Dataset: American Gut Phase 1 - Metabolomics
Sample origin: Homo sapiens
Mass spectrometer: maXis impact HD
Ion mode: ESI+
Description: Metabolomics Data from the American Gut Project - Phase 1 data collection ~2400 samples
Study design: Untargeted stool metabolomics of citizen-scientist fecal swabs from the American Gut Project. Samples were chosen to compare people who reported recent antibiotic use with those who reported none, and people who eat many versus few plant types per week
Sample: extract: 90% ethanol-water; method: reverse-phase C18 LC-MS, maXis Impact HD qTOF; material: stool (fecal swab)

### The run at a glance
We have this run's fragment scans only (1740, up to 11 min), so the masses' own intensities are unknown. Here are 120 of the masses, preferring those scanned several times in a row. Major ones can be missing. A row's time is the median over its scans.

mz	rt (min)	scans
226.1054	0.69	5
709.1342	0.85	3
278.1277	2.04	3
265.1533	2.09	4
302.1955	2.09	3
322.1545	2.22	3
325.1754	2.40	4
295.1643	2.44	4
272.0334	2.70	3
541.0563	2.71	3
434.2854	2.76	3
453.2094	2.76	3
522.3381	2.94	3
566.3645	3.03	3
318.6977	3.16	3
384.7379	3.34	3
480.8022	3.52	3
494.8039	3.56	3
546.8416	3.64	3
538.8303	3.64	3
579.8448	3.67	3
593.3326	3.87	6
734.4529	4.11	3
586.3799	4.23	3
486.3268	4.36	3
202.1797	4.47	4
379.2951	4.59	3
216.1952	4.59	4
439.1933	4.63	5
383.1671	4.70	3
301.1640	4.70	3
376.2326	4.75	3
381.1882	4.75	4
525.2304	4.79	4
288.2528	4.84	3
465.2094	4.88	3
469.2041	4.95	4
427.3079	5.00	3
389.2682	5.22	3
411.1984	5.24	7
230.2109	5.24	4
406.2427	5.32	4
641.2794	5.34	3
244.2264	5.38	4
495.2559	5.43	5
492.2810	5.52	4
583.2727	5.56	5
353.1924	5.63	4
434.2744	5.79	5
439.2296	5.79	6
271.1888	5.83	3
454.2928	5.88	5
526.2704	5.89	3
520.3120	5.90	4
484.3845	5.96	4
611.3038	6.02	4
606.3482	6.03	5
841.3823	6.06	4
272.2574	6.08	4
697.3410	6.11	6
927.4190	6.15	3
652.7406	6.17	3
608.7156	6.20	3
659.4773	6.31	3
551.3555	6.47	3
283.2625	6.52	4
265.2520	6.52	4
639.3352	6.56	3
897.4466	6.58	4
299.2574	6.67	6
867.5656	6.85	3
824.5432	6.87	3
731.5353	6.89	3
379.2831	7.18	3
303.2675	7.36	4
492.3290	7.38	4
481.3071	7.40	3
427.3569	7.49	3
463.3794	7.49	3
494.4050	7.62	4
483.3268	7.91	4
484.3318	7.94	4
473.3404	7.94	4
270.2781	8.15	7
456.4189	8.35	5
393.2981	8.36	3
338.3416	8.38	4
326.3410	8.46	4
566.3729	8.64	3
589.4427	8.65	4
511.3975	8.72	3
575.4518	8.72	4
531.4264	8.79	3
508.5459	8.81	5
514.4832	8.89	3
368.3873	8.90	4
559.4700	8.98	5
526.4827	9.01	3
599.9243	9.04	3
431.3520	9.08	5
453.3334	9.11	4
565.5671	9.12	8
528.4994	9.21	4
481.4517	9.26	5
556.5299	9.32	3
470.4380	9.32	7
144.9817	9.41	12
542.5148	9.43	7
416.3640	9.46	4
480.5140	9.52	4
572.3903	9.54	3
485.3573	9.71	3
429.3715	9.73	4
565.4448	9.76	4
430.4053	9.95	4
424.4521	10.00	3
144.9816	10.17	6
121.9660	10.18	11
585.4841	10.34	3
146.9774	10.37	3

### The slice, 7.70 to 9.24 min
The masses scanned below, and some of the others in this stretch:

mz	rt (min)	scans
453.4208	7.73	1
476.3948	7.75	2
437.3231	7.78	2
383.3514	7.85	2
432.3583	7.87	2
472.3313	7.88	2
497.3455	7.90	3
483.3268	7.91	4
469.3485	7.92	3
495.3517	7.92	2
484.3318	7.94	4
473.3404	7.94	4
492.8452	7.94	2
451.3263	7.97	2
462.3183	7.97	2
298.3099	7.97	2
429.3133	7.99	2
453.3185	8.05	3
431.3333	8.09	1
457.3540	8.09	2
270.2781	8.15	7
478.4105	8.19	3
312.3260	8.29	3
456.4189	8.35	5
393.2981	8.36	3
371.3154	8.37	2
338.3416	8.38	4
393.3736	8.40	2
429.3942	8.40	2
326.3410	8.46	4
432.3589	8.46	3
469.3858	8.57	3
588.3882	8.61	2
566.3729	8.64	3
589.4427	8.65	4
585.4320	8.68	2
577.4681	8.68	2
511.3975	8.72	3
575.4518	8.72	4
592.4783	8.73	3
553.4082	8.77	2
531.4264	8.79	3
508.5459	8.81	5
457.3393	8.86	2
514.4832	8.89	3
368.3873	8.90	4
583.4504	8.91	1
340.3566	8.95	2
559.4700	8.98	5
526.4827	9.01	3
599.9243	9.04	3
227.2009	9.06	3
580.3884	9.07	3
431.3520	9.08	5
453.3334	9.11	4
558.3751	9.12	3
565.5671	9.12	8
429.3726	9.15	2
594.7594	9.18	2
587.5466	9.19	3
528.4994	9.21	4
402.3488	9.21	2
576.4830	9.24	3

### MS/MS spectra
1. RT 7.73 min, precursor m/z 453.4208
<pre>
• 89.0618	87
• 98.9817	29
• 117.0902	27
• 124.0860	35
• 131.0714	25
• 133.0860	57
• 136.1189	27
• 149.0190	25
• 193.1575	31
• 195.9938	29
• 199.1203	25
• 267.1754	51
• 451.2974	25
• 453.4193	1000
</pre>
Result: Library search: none. No formula scored well. By mass alone: 124.0860 C6H10N3+.

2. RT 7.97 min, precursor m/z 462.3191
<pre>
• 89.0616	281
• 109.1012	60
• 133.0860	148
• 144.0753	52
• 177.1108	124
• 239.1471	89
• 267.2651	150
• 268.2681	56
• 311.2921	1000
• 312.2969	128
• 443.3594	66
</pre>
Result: Ion formula probably C27H44NO5+. A better scan would help confirm this.
Peaks: 109.1012: C8H13+; 311.2921: C20H39O2+ (C7H5NO3 lost)
Chance of each structure for C27H40O5 [M+NH4]+: CC1COC2(OC3CC4C5CCC6CC(O)CCC6(C)C5CC(=O)C4(C)C3C2C)C(=O)C1: 0.04; Nummularogenin, CC1CCC2(OC1)OC1CC3C4CCC5CC(O)C(=O)CC5(C)C4CC(=O)C3(C)C1C2C: 0.03; CC1COC2(OC3CC4C5CC(=O)C6CC(O)CCC6(C)C5CCC4(C)C3C2C)C(=O)C1: 0.03; other: 0.90

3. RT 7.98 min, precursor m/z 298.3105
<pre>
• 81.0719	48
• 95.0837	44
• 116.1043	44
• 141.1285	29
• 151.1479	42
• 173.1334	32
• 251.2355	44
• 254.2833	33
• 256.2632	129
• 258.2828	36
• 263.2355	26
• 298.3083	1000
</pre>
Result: C19H40NO+; most likely C19H39NO as [M+H]+. No structure assigned.

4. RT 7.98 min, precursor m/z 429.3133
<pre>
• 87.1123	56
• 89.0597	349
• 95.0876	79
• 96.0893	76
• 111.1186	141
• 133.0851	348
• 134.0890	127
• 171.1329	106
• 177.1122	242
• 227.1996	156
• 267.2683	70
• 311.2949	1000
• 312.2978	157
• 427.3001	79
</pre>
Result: Ion formula probably C26H41N2O3+. A better scan would help confirm this.

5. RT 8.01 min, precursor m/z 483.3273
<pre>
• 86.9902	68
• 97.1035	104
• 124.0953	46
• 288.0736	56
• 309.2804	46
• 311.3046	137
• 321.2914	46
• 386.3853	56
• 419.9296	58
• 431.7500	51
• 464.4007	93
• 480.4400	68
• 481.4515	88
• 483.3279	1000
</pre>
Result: Ion formula probably C25H48NaO7+. This ion alone may not settle the call.

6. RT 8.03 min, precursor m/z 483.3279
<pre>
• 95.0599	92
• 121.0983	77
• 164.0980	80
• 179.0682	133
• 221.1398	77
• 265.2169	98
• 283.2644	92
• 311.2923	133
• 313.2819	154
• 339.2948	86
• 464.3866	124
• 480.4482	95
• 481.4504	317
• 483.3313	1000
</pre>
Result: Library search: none. No formula scored well. By mass alone: 95.0599 C5H7N2+.

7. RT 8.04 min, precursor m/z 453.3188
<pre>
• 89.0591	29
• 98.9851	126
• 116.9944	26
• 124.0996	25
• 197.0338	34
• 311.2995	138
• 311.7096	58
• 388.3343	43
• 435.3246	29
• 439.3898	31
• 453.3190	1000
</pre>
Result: Ion formula probably C26H45O6+. A better scan would help confirm this.

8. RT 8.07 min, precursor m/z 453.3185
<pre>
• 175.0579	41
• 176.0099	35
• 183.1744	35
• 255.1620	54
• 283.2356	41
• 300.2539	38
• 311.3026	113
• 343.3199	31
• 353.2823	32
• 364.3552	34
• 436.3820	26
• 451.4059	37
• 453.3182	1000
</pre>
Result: Ion formula probably C24H46NaO6+. A better scan would help confirm this.

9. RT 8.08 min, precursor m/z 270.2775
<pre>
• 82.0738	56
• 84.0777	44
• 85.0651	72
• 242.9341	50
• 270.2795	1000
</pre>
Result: Ion formula probably C17H36NO+. A better scan would help confirm this.

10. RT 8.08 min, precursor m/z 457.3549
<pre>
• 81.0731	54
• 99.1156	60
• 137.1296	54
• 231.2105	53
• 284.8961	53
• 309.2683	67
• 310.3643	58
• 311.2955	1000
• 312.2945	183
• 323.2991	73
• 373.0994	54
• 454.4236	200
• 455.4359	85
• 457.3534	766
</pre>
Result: Ion formula probably C26H49O6+. A better scan would help confirm this.
Peaks: 231.2105: C17H27+; 311.2955: C20H39O2+ (C6H10O4 lost); 457.3534: C26H49O6+ (precursor)

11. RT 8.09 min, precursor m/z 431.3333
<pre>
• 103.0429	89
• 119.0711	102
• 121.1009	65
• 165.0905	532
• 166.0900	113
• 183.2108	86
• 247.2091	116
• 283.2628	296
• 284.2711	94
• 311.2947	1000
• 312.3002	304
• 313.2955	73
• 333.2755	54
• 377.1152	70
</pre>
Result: Tentatively Sorbitan stearate, CCCCCCCCCCCCCCCCCC(=O)OCC(O)C1OCC(O)C1O or a related isomer (C24H46O6, [M+H]+).
Peaks: 121.1009: C9H13+; 165.0905: C10H13O2+; 183.2108: C13H27+; 283.2628: C18H35O2+ (C6H12O4 lost); 311.2947: C20H39O2+ (C4H8O4 lost)

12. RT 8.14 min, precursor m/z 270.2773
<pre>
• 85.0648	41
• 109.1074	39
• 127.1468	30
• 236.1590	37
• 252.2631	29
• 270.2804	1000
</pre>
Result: Ion formula probably C17H36NO+. A better scan would help confirm this.

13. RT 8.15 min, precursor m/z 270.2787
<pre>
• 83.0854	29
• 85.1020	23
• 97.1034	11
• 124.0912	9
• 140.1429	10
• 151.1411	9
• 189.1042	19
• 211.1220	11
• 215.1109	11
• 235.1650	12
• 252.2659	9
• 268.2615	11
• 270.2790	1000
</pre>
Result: C17H36NO+; most likely C17H35NO as [M+H]+. No structure assigned.

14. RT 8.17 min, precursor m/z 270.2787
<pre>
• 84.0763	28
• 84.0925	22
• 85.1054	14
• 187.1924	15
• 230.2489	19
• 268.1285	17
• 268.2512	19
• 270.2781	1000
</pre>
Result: Ion formula probably C17H36NO+. A better scan would help confirm this.

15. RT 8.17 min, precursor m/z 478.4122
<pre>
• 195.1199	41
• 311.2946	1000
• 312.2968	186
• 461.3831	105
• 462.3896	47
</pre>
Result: The ion is C26H56NO6+. Much of the strong signal is not assigned to this ion.

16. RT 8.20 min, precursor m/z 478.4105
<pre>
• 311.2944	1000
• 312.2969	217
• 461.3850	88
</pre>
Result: The ion is C26H56NO6+. Much of the strong signal is not assigned to this ion.

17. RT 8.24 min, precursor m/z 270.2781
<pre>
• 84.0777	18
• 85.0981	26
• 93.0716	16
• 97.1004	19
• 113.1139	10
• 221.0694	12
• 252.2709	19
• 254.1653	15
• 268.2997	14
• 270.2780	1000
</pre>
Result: Ion formula probably C17H36NO+.

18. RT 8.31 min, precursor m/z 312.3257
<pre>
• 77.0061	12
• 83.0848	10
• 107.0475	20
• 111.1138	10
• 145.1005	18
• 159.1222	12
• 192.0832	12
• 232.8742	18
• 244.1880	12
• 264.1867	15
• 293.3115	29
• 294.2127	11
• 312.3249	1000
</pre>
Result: Ion formula probably C20H42NO+. A better scan would help confirm this.

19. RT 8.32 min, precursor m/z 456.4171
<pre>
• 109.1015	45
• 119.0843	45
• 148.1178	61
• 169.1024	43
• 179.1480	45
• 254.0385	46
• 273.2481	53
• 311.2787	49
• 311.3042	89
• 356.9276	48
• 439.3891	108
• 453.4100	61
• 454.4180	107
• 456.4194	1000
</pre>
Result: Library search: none. No formula scored well. Precursor loses NH3 to 439.3891. By mass alone: 109.1015 C8H13+.

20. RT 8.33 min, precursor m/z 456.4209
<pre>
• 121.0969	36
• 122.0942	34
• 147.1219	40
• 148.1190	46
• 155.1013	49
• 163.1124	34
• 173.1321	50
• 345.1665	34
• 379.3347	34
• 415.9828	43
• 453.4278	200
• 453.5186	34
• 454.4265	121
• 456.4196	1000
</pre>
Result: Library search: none. No formula scored well. By mass alone: 173.1321 C13H17+, 163.1124 C11H15O+, 121.0969 C4H13N2O2+.

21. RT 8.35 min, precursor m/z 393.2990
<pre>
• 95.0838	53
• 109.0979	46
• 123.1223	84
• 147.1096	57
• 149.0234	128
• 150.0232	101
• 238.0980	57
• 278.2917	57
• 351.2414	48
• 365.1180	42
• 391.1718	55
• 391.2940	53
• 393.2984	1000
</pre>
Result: Ion formula probably C24H41O4+. A better scan would help confirm this.

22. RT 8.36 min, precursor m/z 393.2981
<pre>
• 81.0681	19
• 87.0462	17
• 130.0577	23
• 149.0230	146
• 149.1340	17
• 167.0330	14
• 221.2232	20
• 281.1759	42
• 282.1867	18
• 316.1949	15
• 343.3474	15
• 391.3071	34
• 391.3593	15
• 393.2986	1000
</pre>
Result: Ion formula probably C24H41O4+. A better scan would help confirm this.
Peaks: 149.0230: C8H5O3+; 167.0330: C8H7O4+; 281.1759: C16H25O4+ (C8H16 lost); 393.2986: C24H41O4+ (precursor)

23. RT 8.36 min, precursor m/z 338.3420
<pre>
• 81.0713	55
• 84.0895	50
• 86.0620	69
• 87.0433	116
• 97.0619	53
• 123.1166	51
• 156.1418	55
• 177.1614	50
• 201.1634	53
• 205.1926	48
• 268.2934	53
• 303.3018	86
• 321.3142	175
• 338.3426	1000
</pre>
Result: The ion is C22H44NO+.

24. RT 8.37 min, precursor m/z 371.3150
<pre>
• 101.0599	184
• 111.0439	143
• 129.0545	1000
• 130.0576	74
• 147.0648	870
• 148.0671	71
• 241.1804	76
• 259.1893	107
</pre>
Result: Level 2: Di(2-ethylhexyl) adipate | C22H42O4 | [M+H]+ | C(OC(=O)CCCCC(=O)OCC(CC)CCCC)C(CC)CCCC.
Peaks: 101.0599: C5H9O2+; 111.0439: C6H7O2+; 129.0545: C6H9O3+; 147.0648: C6H11O4+; 241.1804: C14H25O3+ (C8H18O lost); 259.1893: C14H27O4+ (C8H16 lost)

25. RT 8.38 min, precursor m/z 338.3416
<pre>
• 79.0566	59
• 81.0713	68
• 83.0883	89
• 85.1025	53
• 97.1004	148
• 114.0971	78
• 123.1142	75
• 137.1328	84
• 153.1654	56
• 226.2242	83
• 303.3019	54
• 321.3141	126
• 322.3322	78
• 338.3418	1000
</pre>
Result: The ion is C22H44NO+.

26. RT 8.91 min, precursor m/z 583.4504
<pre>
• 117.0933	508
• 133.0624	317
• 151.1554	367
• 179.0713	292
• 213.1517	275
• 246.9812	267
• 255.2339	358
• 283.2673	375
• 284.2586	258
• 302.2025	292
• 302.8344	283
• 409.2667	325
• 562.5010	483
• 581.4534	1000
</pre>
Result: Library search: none. No formula scored well.

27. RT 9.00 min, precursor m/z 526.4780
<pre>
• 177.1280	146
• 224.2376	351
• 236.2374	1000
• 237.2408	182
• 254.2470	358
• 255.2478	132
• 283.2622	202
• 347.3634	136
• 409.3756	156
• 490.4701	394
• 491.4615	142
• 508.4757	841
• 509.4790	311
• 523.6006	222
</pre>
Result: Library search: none. No formula scored well.

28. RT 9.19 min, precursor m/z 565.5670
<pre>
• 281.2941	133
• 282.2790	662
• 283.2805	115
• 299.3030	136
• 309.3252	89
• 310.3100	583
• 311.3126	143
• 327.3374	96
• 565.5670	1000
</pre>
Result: Likely N-[2-(hexadecanoylamino)ethyl]octadecanamide, CCCCCCCCCCCCCCCCCC(=O)NCCNC(=O)CCCCCCCCCCCCCCC or a close isomer (C36H72N2O2, [M+H]+). Class: Fatty Acyls.
Peaks: 281.2941: C18H37N2+; 282.2790: C18H36NO+; 309.3252: C20H41N2+; 310.3100: C20H40NO+; 327.3374: C20H43N2O+; 565.5670: C36H73N2O2+ (precursor)

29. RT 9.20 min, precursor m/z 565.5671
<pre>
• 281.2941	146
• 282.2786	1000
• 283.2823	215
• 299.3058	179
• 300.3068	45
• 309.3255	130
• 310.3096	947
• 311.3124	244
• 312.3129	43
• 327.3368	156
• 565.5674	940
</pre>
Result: Likely N-[2-(hexadecanoylamino)ethyl]octadecanamide, CCCCCCCCCCCCCCCCCC(=O)NCCNC(=O)CCCCCCCCCCCCCCC or a close isomer (C36H72N2O2, [M+H]+).
Peaks: 281.2941: C18H37N2+; 282.2786: C18H36NO+; 299.3058: C18H39N2O+; 309.3255: C20H41N2+; 310.3096: C20H40NO+; 327.3368: C20H43N2O+; 565.5674: C36H73N2O2+ (precursor)

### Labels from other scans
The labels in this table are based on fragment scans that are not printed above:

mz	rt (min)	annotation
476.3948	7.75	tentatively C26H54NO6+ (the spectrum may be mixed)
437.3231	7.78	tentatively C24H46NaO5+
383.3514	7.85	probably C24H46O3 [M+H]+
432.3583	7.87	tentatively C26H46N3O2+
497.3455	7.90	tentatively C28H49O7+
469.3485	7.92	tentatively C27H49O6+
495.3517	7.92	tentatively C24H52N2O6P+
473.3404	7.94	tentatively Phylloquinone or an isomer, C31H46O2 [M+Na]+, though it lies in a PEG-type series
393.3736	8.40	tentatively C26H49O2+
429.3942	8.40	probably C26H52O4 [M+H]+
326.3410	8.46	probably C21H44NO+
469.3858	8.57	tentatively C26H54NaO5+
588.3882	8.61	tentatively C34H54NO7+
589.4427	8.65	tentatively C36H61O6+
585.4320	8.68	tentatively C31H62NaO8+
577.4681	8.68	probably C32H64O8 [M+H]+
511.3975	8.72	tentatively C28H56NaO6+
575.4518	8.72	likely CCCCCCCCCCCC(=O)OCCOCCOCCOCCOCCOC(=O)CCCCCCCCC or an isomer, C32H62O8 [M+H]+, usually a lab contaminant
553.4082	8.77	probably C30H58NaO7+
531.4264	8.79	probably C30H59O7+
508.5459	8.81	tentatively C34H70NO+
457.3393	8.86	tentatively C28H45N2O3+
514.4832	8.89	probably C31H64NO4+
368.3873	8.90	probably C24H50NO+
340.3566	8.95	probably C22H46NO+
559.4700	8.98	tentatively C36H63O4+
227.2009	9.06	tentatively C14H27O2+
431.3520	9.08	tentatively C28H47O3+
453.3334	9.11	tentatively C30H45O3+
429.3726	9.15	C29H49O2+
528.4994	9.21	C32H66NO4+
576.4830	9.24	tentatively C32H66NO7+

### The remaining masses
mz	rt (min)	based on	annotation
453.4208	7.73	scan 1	no label
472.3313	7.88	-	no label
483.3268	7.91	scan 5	tentatively C25H48NaO7+
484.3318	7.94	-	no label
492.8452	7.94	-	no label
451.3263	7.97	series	probably an ethoxylated polymer, one of a series 44.026 Da apart in neutral mass
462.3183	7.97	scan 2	tentatively C27H44NO5+
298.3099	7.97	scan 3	probably C19H39NO [M+H]+
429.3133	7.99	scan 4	tentatively C26H41N2O3+
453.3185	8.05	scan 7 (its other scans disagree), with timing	tentatively C26H45O6+, though it may just be [M+Na]+ of the molecule that gives 431.3333 (tentatively Sorbitan stearate or an isomer), usually a lab contaminant
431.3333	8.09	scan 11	tentatively Sorbitan stearate or an isomer, C24H46O6 [M+H]+, usually a lab contaminant
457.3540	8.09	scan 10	tentatively C26H49O6+
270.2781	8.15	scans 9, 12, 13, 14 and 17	probably C17H35NO [M+H]+
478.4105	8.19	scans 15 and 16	probably C26H56NO6+ (the spectrum may be mixed)
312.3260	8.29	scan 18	tentatively C20H42NO+
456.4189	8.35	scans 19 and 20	no label
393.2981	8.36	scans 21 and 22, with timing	tentatively C24H41O4+, though it may just be [M+Na]+ of the molecule that gives 371.3154 (putatively Di(2-ethylhexyl) adipate), usually a lab contaminant
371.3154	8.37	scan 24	putatively Di(2-ethylhexyl) adipate, C22H42O4 [M+H]+, usually a lab contaminant
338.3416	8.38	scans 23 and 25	probably C22H44NO+
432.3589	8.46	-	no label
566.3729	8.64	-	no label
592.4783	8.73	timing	probably [M+NH4]+ of the molecule that gives 575.4518 (C32H62O8), usually a lab contaminant
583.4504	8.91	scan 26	no label
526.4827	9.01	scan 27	no label
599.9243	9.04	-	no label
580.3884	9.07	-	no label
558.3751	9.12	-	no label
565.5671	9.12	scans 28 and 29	likely N-[2-(hexadecanoylamino)ethyl]octadecanamide or an isomer, C36H72N2O2 [M+H]+, usually a lab contaminant
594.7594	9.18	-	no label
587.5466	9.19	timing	probably [M+Na]+ of the molecule that gives 565.5671 (likely N-[2-(hexadecanoylamino)ethyl]octadecanamide or an isomer), usually a lab contaminant
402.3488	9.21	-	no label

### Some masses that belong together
- At 8.72 min, 2 masses probably come from one molecule, likely CCCCCCCCCCCC(=O)OCCOCCOCCOCCOCCOC(=O)CCCCCCCCC or an isomer (C32H62O8), usually a lab contaminant: 575.4518 [M+H]+ and 592.4783 [M+NH4]+.
- At 9.12 min, 2 masses probably come from one molecule, likely N-[2-(hexadecanoylamino)ethyl]octadecanamide or an isomer (C36H72N2O2), usually a lab contaminant: 565.5671 [M+H]+ and 587.5466 [M+Na]+.